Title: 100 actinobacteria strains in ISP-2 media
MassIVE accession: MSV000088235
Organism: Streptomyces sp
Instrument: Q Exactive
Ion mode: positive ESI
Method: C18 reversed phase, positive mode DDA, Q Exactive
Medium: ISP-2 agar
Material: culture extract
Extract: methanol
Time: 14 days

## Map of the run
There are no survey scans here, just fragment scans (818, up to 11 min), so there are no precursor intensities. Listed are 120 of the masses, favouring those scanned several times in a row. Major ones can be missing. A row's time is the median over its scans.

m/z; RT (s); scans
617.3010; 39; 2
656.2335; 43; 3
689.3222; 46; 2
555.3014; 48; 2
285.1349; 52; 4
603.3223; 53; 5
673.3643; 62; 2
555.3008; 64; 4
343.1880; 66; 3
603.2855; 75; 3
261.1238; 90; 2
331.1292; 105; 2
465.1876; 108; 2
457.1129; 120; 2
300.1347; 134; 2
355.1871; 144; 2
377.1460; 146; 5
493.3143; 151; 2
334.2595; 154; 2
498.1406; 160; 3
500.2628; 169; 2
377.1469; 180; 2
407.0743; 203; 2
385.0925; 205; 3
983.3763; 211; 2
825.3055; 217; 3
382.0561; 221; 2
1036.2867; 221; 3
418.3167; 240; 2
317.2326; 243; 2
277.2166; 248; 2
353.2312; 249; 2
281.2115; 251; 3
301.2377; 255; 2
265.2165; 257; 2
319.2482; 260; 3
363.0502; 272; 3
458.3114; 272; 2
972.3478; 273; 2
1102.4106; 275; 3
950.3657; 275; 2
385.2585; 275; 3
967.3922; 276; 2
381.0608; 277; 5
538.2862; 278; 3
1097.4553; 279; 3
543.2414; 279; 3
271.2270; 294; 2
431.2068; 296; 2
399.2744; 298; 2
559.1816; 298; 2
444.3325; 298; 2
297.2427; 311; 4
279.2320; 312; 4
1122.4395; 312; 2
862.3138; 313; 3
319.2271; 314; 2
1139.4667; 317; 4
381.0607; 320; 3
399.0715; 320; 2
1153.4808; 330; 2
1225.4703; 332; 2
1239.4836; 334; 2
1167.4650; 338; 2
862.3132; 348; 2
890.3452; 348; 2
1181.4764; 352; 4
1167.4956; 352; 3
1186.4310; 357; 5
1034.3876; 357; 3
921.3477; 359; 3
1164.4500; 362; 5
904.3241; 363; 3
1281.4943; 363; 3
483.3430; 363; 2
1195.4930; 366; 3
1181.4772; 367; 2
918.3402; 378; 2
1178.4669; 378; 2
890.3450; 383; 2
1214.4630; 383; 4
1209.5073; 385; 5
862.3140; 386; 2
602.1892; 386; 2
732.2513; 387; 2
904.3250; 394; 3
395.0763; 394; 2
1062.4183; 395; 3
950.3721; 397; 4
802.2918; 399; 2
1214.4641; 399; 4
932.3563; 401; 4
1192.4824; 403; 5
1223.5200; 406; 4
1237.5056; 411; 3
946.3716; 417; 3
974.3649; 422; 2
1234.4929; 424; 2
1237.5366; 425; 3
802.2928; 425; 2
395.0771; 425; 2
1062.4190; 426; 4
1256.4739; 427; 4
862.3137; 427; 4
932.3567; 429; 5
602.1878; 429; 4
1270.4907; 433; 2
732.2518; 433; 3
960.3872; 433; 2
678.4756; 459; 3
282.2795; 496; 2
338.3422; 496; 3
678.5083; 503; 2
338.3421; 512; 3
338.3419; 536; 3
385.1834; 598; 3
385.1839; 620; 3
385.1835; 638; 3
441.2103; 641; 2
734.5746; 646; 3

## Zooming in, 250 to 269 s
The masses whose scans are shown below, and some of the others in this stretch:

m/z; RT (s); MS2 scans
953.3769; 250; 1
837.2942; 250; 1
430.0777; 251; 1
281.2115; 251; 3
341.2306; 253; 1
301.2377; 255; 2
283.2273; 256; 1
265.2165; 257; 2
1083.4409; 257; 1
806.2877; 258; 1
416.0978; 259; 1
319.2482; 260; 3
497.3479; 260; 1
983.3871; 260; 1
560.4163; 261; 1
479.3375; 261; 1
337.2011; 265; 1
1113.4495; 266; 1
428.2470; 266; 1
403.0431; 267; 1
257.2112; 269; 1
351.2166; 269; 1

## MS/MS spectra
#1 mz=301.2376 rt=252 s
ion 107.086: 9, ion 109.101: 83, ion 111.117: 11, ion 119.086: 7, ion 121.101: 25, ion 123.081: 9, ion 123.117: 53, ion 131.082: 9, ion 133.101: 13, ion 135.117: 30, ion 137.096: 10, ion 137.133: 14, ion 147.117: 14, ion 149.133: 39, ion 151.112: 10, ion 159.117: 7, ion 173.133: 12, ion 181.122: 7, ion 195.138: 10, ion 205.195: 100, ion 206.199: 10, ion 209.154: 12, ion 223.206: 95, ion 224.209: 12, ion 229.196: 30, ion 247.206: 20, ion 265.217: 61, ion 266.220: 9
Ion C17H33O4+, likely [M+H]+ of C17H32O4; structure open. (p = 0.91).
Peak assignments: 265.217: C17H29O2+ (2 H2O lost) | 247.206: C17H27O+ (3 H2O lost) | 229.196: C17H25+ | 223.206: C15H27O+ (C2H6O3 lost) | 205.195: C15H25+ | 159.117: C12H15+ | 151.112: C10H15O+ | 149.133: C11H17+ | 147.117: C11H15+ | 137.133: C10H17+ | 137.096: C9H13O+ | 135.117: C10H15+ | 133.101: C10H13+ | 123.117: C9H15+ | 123.081: C8H11O+ | 121.101: C9H13+ | 119.086: C9H11+ | 111.117: C8H15+ | 109.101: C8H13+ | 107.086: C8H11+

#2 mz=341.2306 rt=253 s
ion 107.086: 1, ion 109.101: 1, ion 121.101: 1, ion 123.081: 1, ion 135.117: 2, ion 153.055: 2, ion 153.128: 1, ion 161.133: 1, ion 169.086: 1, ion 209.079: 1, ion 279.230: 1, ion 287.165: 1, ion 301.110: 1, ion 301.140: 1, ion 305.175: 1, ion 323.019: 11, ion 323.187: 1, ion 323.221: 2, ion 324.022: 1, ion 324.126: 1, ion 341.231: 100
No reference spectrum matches. Formula: undetermined. Mass differences fit H2O to 323.221. Small ions: 161.133 C12H17+, 153.128 C10H17O+, 153.055 C8H9O3+, 135.117 C10H15+, 123.081 C8H11O+, 121.101 C9H13+, 109.101 C8H13+, 107.086 C8H11+.

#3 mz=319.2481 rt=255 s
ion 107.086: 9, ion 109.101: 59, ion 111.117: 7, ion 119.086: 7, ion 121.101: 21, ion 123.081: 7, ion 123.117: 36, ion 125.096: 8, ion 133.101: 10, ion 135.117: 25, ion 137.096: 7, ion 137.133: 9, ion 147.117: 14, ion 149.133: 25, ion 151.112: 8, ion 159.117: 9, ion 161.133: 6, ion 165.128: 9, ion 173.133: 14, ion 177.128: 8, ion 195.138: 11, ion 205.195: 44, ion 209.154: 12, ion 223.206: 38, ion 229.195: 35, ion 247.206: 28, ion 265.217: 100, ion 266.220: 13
Ion C17H35O5+, likely [M+H]+ of C17H34O5; structure open. (p = 1.00).
Peak assignments: 265.217: C17H29O2+ (3 H2O lost) | 247.206: C17H27O+ | 229.195: C17H25+ | 223.206: C15H27O+ | 205.195: C15H25+ | 173.133: C13H17+ | 165.128: C11H17O+ | 161.133: C12H17+ | 159.117: C12H15+ | 151.112: C10H15O+ | 149.133: C11H17+ | 147.117: C11H15+ | 137.133: C10H17+ | 137.096: C9H13O+ | 135.117: C10H15+ | 133.101: C10H13+ | 125.096: C8H13O+ | 123.117: C9H15+ | 123.081: C8H11O+ | 121.101: C9H13+ | 119.086: C9H11+ | 111.117: C8H15+ | 109.101: C8H13+ | 107.086: C8H11+

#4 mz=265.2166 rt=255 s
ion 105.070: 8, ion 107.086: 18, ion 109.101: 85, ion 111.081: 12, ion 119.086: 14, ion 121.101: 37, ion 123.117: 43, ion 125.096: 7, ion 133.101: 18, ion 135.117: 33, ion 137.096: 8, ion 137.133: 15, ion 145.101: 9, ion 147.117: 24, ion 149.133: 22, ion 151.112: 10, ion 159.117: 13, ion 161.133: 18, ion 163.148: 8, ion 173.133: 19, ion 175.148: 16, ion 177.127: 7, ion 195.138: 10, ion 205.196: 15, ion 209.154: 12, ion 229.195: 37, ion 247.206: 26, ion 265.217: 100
Appears at about the same time as scan 1, and together they fit one molecule, C17H32O4, as [M+H]+ there and [M+H-2H2O]+ here. So this ion is probably C17H29O2+.
Peak assignments: 265.217: C17H29O2+ precursor | 247.206: C17H27O+ (H2O lost) | 229.195: C17H25+ (2 H2O lost) | 209.154: C13H21O2+ (C4H8 lost) | 205.196: C15H25+ (C2H4O2 lost) | 195.138: C12H19O2+ (C5H10 lost) | 177.127: C12H17O+ (C5H12O lost) | 175.148: C13H19+ (C4H10O2 lost) | 163.148: C12H19+ | 161.133: C12H17+ | 151.112: C10H15O+ | 149.133: C11H17+ | 147.117: C11H15+ | 145.101: C11H13+ | 137.133: C10H17+ | 137.096: C9H13O+ | 135.117: C10H15+ | 133.101: C10H13+ | 125.096: C8H13O+ | 123.117: C9H15+ | 121.101: C9H13+ | 119.086: C9H11+ | 111.081: C7H11O+ | 109.101: C8H13+ | 107.086: C8H11+ | 105.070: C8H9+

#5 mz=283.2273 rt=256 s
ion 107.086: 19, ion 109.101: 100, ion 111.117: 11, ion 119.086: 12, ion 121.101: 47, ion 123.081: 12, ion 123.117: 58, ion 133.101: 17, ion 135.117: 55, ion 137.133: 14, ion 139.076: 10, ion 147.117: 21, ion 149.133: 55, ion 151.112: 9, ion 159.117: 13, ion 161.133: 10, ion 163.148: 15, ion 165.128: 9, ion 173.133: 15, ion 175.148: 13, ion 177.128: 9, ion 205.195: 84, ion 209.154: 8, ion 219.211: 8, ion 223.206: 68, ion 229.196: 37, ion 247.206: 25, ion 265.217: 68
Elutes with scan 1, and together they fit one molecule, C17H32O4, as [M+H]+ there and [M+H-H2O]+ here. So this ion is probably C17H31O3+.
Peak assignments: 265.217: C17H29O2+ (H2O lost) | 247.206: C17H27O+ (2 H2O lost) | 229.196: C17H25+ (3 H2O lost) | 223.206: C15H27O+ (C2H4O2 lost) | 219.211: C16H27+ (CH2O2 + H2O lost) | 209.154: C13H21O2+ (C4H10O lost) | 205.195: C15H25+ (C2H6O3 lost) | 165.128: C11H17O+ | 163.148: C12H19+ | 151.112: C10H15O+ | 149.133: C11H17+ | 147.117: C11H15+ | 139.076: C8H11O2+ | 137.133: C10H17+ | 135.117: C10H15+ | 133.101: C10H13+ | 123.117: C9H15+ | 123.081: C8H11O+ | 121.101: C9H13+ | 119.086: C9H11+ | 111.117: C8H15+ | 109.101: C8H13+ | 107.086: C8H11+

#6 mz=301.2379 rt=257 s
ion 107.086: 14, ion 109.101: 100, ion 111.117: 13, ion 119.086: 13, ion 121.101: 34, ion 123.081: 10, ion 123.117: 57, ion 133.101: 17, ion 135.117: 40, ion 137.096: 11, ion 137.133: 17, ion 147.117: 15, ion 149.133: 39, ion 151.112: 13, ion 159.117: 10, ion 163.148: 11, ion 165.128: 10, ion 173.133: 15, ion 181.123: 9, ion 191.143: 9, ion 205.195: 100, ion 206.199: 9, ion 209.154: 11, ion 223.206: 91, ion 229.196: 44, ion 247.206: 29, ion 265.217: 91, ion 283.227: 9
Ion C17H33O4+, likely [M+H]+ of C17H32O4; structure open. (p = 0.91).
Peak assignments: 283.227: C17H31O3+ (H2O lost) | 265.217: C17H29O2+ (2 H2O lost) | 247.206: C17H27O+ (3 H2O lost) | 229.196: C17H25+ | 223.206: C15H27O+ (C2H6O3 lost) | 205.195: C15H25+ | 165.128: C11H17O+ | 163.148: C12H19+ | 159.117: C12H15+ | 151.112: C10H15O+ | 149.133: C11H17+ | 147.117: C11H15+ | 137.133: C10H17+ | 137.096: C9H13O+ | 135.117: C10H15+ | 133.101: C10H13+ | 123.117: C9H15+ | 123.081: C8H11O+ | 121.101: C9H13+ | 119.086: C9H11+ | 111.117: C8H15+ | 109.101: C8H13+ | 107.086: C8H11+

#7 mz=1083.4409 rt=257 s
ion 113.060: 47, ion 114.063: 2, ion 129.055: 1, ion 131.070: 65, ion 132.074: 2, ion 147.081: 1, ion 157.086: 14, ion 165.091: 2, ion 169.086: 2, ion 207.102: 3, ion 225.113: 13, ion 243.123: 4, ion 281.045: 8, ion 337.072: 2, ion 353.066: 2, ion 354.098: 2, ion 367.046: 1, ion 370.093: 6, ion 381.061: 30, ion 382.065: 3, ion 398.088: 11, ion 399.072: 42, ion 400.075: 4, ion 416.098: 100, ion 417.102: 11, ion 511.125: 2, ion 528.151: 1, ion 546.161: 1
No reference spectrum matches. Formula: undetermined. Small ions: 157.086 C8H13O3+, 131.070 C6H11O3+, 113.060 C6H9O2+.

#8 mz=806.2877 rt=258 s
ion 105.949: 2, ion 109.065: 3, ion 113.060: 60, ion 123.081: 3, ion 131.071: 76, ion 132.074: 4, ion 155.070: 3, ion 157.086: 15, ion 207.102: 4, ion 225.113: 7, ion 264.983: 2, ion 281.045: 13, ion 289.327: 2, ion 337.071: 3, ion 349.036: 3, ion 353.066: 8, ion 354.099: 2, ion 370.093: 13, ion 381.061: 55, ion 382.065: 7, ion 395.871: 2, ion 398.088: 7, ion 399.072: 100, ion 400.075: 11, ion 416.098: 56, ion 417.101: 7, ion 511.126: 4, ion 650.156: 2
Ion formula probably C38H48NO18+. (p = 0.60).
Peak assignments: 416.098: C20H18NO9+ | 399.072: C20H15O9+ | 398.088: C20H16NO8+ | 381.061: C20H13O8+ | 370.093: C19H16NO7+ | 353.066: C19H13O7+ | 281.045: C16H9O5+ | 225.113: C12H17O4+ | 157.086: C8H13O3+ | 131.071: C6H11O3+ | 113.060: C6H9O2+

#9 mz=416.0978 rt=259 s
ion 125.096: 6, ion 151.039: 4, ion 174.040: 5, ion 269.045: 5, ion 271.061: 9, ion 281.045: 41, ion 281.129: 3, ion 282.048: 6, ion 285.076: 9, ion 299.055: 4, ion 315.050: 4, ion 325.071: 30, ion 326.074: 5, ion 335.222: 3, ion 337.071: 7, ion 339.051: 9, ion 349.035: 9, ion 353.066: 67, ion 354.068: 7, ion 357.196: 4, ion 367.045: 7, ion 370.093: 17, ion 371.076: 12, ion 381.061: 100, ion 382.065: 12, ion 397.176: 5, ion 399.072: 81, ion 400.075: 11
Ion C20H18NO9+, likely [M+NH4]+ of C20H14O9; structure open. (p = 0.70).
Peak assignments: 399.072: C20H15O9+ (NH3 lost) | 381.061: C20H13O8+ (H2O + NH3 lost) | 371.076: C19H15O8+ (CH3NO lost) | 370.093: C19H16NO7+ (CH2O2 lost) | 367.045: C19H11O8+ | 353.066: C19H13O7+ (CH5NO2 lost) | 339.051: C18H11O7+ (C2H7NO2 lost) | 337.071: C19H13O6+ (CH5NO3 lost) | 325.071: C18H13O6+ (C2H5NO3 lost) | 285.076: C16H13O5+ | 281.045: C16H9O5+ | 271.061: C15H11O5+ | 269.045: C15H9O5+ | 174.040: C6H8NO5+

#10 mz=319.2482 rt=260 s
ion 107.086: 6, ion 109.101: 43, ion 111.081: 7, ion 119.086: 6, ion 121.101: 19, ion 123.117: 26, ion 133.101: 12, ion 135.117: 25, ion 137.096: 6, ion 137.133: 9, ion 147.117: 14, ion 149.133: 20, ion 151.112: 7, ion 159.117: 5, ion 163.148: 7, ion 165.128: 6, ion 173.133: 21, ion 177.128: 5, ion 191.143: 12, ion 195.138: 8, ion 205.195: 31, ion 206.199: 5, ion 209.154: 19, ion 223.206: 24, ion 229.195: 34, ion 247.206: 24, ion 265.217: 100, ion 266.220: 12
Ion C17H35O5+, likely [M+H]+ of C17H34O5; structure open. (p = 1.00).
Peak assignments: 265.217: C17H29O2+ (3 H2O lost) | 247.206: C17H27O+ | 229.195: C17H25+ | 223.206: C15H27O+ | 205.195: C15H25+ | 173.133: C13H17+ | 165.128: C11H17O+ | 163.148: C12H19+ | 159.117: C12H15+ | 151.112: C10H15O+ | 149.133: C11H17+ | 147.117: C11H15+ | 137.133: C10H17+ | 137.096: C9H13O+ | 135.117: C10H15+ | 133.101: C10H13+ | 123.117: C9H15+ | 121.101: C9H13+ | 119.086: C9H11+ | 111.081: C7H11O+ | 109.101: C8H13+ | 107.086: C8H11+

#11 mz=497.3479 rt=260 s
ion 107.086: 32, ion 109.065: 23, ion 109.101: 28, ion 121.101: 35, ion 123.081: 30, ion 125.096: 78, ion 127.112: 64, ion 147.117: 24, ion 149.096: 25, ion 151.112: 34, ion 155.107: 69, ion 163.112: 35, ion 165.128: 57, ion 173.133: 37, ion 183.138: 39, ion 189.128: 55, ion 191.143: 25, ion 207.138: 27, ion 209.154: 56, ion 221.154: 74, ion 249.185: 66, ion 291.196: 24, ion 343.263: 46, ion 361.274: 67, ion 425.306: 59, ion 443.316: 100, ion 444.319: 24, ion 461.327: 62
Ion formula probably C28H49O7+. (p = 0.77).
Peak assignments: 461.327: C28H45O5+ (2 H2O lost) | 443.316: C28H43O4+ (3 H2O lost) | 425.306: C28H41O3+ | 361.274: C23H37O3+ | 291.196: C18H27O3+ | 249.185: C16H25O2+ | 221.154: C14H21O2+ | 209.154: C13H21O2+ | 207.138: C13H19O2+ | 191.143: C13H19O+ | 189.128: C13H17O+ | 183.138: C11H19O2+ | 173.133: C13H17+ | 165.128: C11H17O+ | 163.112: C11H15O+ | 155.107: C9H15O2+ | 151.112: C10H15O+ | 149.096: C10H13O+ | 147.117: C11H15+ | 127.112: C8H15O+ | 125.096: C8H13O+ | 123.081: C8H11O+ | 121.101: C9H13+ | 109.101: C8H13+ | 109.065: C7H9O+ | 107.086: C8H11+

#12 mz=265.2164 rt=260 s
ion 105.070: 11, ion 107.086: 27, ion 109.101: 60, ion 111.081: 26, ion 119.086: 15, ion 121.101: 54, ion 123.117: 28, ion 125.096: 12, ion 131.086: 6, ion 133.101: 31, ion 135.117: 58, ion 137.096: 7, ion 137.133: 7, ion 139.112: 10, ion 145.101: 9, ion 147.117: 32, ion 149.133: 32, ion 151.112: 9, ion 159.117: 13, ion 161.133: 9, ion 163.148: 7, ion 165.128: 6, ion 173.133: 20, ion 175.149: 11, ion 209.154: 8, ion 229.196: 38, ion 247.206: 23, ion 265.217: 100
Elutes with scan 1, and together they fit one molecule, C17H32O4, as [M+H]+ there and [M+H-2H2O]+ here. The ion is then C17H29O2+.
Peak assignments: 265.217: C17H29O2+ precursor | 247.206: C17H27O+ (H2O lost) | 229.196: C17H25+ (2 H2O lost) | 209.154: C13H21O2+ (C4H8 lost) | 175.149: C13H19+ (C4H10O2 lost) | 165.128: C11H17O+ | 163.148: C12H19+ | 161.133: C12H17+ | 151.112: C10H15O+ | 149.133: C11H17+ | 147.117: C11H15+ | 145.101: C11H13+ | 139.112: C9H15O+ | 137.133: C10H17+ | 137.096: C9H13O+ | 135.117: C10H15+ | 133.101: C10H13+ | 131.086: C10H11+ | 125.096: C8H13O+ | 123.117: C9H15+ | 121.101: C9H13+ | 119.086: C9H11+ | 111.081: C7H11O+ | 109.101: C8H13+ | 107.086: C8H11+ | 105.070: C8H9+

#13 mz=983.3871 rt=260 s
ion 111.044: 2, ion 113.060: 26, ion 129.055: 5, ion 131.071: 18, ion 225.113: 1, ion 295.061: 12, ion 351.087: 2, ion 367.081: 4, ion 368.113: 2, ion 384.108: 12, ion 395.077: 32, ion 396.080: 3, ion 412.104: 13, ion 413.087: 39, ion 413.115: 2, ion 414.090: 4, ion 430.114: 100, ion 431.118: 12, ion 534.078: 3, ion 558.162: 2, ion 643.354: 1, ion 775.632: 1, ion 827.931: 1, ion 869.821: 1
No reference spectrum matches. Formula: undetermined. Small ions: 131.071 C6H11O3+, 113.060 C6H9O2+.

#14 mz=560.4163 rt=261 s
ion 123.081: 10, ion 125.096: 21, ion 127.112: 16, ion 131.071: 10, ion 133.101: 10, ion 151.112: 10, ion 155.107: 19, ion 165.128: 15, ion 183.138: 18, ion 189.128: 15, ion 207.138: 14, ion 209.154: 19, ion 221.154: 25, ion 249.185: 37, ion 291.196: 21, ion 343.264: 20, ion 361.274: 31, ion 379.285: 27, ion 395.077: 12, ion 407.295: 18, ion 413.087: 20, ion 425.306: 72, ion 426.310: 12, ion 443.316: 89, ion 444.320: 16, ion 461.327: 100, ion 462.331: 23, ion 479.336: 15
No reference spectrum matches. Formula: undetermined. Small ions: 165.128 C11H17O+, 155.107 C9H15O2+, 151.112 C10H15O+, 133.101 C10H13+, 131.071 C6H11O3+, 127.112 C8H15O+, 125.096 C8H13O+, 123.081 C8H11O+.

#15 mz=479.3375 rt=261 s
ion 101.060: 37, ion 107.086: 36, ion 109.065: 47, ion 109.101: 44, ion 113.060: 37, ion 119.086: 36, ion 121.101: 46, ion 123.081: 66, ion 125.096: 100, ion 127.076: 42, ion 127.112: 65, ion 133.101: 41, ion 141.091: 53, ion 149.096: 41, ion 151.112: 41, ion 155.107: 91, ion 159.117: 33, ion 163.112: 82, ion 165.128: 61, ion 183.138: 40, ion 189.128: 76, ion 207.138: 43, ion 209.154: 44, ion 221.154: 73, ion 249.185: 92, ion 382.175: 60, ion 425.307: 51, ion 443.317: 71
Ion formula probably C28H47O6+. (p = 0.86).
Peak assignments: 443.317: C28H43O4+ (2 H2O lost) | 425.307: C28H41O3+ (3 H2O lost) | 249.185: C16H25O2+ | 221.154: C14H21O2+ | 209.154: C13H21O2+ | 207.138: C13H19O2+ | 189.128: C13H17O+ | 183.138: C11H19O2+ | 165.128: C11H17O+ | 163.112: C11H15O+ | 159.117: C12H15+ | 155.107: C9H15O2+ | 151.112: C10H15O+ | 149.096: C10H13O+ | 141.091: C8H13O2+ | 133.101: C10H13+ | 127.112: C8H15O+ | 127.076: C7H11O2+ | 125.096: C8H13O+ | 123.081: C8H11O+ | 121.101: C9H13+ | 119.086: C9H11+ | 113.060: C6H9O2+ | 109.101: C8H13+ | 109.065: C7H9O+ | 107.086: C8H11+ | 101.060: C5H9O2+

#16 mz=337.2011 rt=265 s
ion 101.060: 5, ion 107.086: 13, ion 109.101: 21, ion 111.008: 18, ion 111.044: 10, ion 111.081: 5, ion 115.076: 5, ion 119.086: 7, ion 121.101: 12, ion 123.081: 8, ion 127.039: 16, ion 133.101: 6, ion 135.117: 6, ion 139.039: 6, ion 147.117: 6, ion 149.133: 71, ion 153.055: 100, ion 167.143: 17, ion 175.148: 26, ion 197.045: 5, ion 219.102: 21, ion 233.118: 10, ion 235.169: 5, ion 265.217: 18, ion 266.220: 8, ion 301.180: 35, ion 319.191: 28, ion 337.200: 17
Ion formula C19H29O5+; adduct and structure open. (p = 0.91).
Peak assignments: 337.200: C19H29O5+ precursor | 319.191: C19H27O4+ (H2O lost) | 301.180: C19H25O3+ (2 H2O lost) | 265.217: C17H29O2+ (C2O3 lost) | 235.169: C15H23O2+ | 233.118: C14H17O3+ | 219.102: C13H15O3+ | 197.045: C9H9O5+ | 175.148: C13H19+ | 167.143: C11H19O+ | 153.055: C8H9O3+ | 149.133: C11H17+ | 147.117: C11H15+ | 139.039: C7H7O3+ | 135.117: C10H15+ | 133.101: C10H13+ | 127.039: C6H7O3+ | 123.081: C8H11O+ | 121.101: C9H13+ | 119.086: C9H11+ | 115.076: C6H11O2+ | 111.081: C7H11O+ | 111.044: C6H7O2+ | 111.008: C5H3O3+ | 109.101: C8H13+ | 107.086: C8H11+ | 101.060: C5H9O2+

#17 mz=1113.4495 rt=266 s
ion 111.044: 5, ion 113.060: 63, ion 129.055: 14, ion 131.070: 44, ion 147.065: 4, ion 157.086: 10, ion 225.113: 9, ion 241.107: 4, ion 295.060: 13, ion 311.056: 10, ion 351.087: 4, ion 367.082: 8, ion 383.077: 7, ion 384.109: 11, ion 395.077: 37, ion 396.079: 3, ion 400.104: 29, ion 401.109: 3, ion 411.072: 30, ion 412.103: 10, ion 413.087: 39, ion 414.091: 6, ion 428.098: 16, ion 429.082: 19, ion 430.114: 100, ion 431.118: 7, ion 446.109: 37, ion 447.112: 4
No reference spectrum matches. Formula: undetermined. Small ions: 157.086 C8H13O3+, 131.070 C6H11O3+, 129.055 C6H9O3+, 113.060 C6H9O2+.

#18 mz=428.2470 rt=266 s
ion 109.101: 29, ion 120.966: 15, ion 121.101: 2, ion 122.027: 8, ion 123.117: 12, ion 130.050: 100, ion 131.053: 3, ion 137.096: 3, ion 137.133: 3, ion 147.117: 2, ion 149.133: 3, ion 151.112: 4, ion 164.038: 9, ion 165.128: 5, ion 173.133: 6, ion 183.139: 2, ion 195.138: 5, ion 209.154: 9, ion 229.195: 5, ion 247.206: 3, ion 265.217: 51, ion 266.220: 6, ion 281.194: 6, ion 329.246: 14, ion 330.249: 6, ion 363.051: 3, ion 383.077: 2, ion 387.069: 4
Ion formula probably C22H38NO5S+. (p = 0.61).
Peak assignments: 329.246: C22H33O2+ | 281.194: C17H29OS+ | 265.217: C17H29O2+ | 229.195: C17H25+ | 209.154: C13H21O2+ | 195.138: C12H19O2+ | 173.133: C13H17+ | 165.128: C11H17O+ | 164.038: C5H10NO3S+ | 151.112: C10H15O+ | 130.050: C5H8NO3+ | 123.117: C9H15+ | 122.027: C3H8NO2S+ | 109.101: C8H13+

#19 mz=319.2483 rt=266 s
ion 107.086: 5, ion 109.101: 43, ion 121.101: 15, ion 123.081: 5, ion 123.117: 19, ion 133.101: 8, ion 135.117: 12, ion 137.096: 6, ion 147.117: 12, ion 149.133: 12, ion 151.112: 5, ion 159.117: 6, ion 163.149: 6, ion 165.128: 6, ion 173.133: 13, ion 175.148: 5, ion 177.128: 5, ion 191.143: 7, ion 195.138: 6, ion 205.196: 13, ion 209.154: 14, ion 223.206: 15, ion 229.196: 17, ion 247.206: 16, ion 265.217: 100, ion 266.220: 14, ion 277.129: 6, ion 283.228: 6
Ion C17H35O5+, likely [M+H]+ of C17H34O5; structure open. (p = 0.99).
Peak assignments: 283.228: C17H31O3+ (2 H2O lost) | 265.217: C17H29O2+ (3 H2O lost) | 247.206: C17H27O+ | 229.196: C17H25+ | 223.206: C15H27O+ | 205.196: C15H25+ | 175.148: C13H19+ | 173.133: C13H17+ | 165.128: C11H17O+ | 163.149: C12H19+ | 159.117: C12H15+ | 151.112: C10H15O+ | 149.133: C11H17+ | 147.117: C11H15+ | 137.096: C9H13O+ | 135.117: C10H15+ | 133.101: C10H13+ | 123.117: C9H15+ | 123.081: C8H11O+ | 121.101: C9H13+ | 109.101: C8H13+ | 107.086: C8H11+

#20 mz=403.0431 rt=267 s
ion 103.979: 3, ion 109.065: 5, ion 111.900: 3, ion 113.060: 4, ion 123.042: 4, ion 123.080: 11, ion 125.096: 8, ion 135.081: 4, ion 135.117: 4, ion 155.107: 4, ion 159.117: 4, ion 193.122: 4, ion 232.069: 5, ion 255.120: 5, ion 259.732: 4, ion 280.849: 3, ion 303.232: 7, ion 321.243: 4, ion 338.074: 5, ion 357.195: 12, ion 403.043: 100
Ion formula C20H12NaO8+; adduct and structure open. Another ion of the same compound would help confirm this.

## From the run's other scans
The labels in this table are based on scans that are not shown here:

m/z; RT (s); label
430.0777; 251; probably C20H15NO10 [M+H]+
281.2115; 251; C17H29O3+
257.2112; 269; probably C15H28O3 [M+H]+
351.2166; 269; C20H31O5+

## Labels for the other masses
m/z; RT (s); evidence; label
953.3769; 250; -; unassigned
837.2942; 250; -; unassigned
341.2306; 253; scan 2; unassigned
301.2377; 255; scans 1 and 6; probably C17H32O4 [M+H]+
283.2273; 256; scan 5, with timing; probably [M+H-H2O]+ of the molecule that gives 301.2377 (C17H32O4)
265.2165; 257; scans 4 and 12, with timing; probably [M+H-2H2O]+ of the molecule that gives 301.2377 (C17H32O4)
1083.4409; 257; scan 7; unassigned
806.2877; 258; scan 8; tentatively C38H48NO18+
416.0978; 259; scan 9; probably C20H14O9 [M+NH4]+
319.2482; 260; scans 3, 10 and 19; probably C17H34O5 [M+H]+
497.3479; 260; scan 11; tentatively C28H49O7+
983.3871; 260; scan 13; unassigned
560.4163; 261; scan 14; unassigned
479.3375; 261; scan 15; tentatively C28H47O6+
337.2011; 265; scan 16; C19H29O5+
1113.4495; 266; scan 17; unassigned
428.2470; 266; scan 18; tentatively C22H38NO5S+
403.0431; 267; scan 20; probably C20H12NaO8+

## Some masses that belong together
- At 255 s, 3 masses probably come from one molecule, C17H32O4: 301.2377 [M+H]+, 283.2273 [M+H-H2O]+ and 265.2165 [M+H-2H2O]+.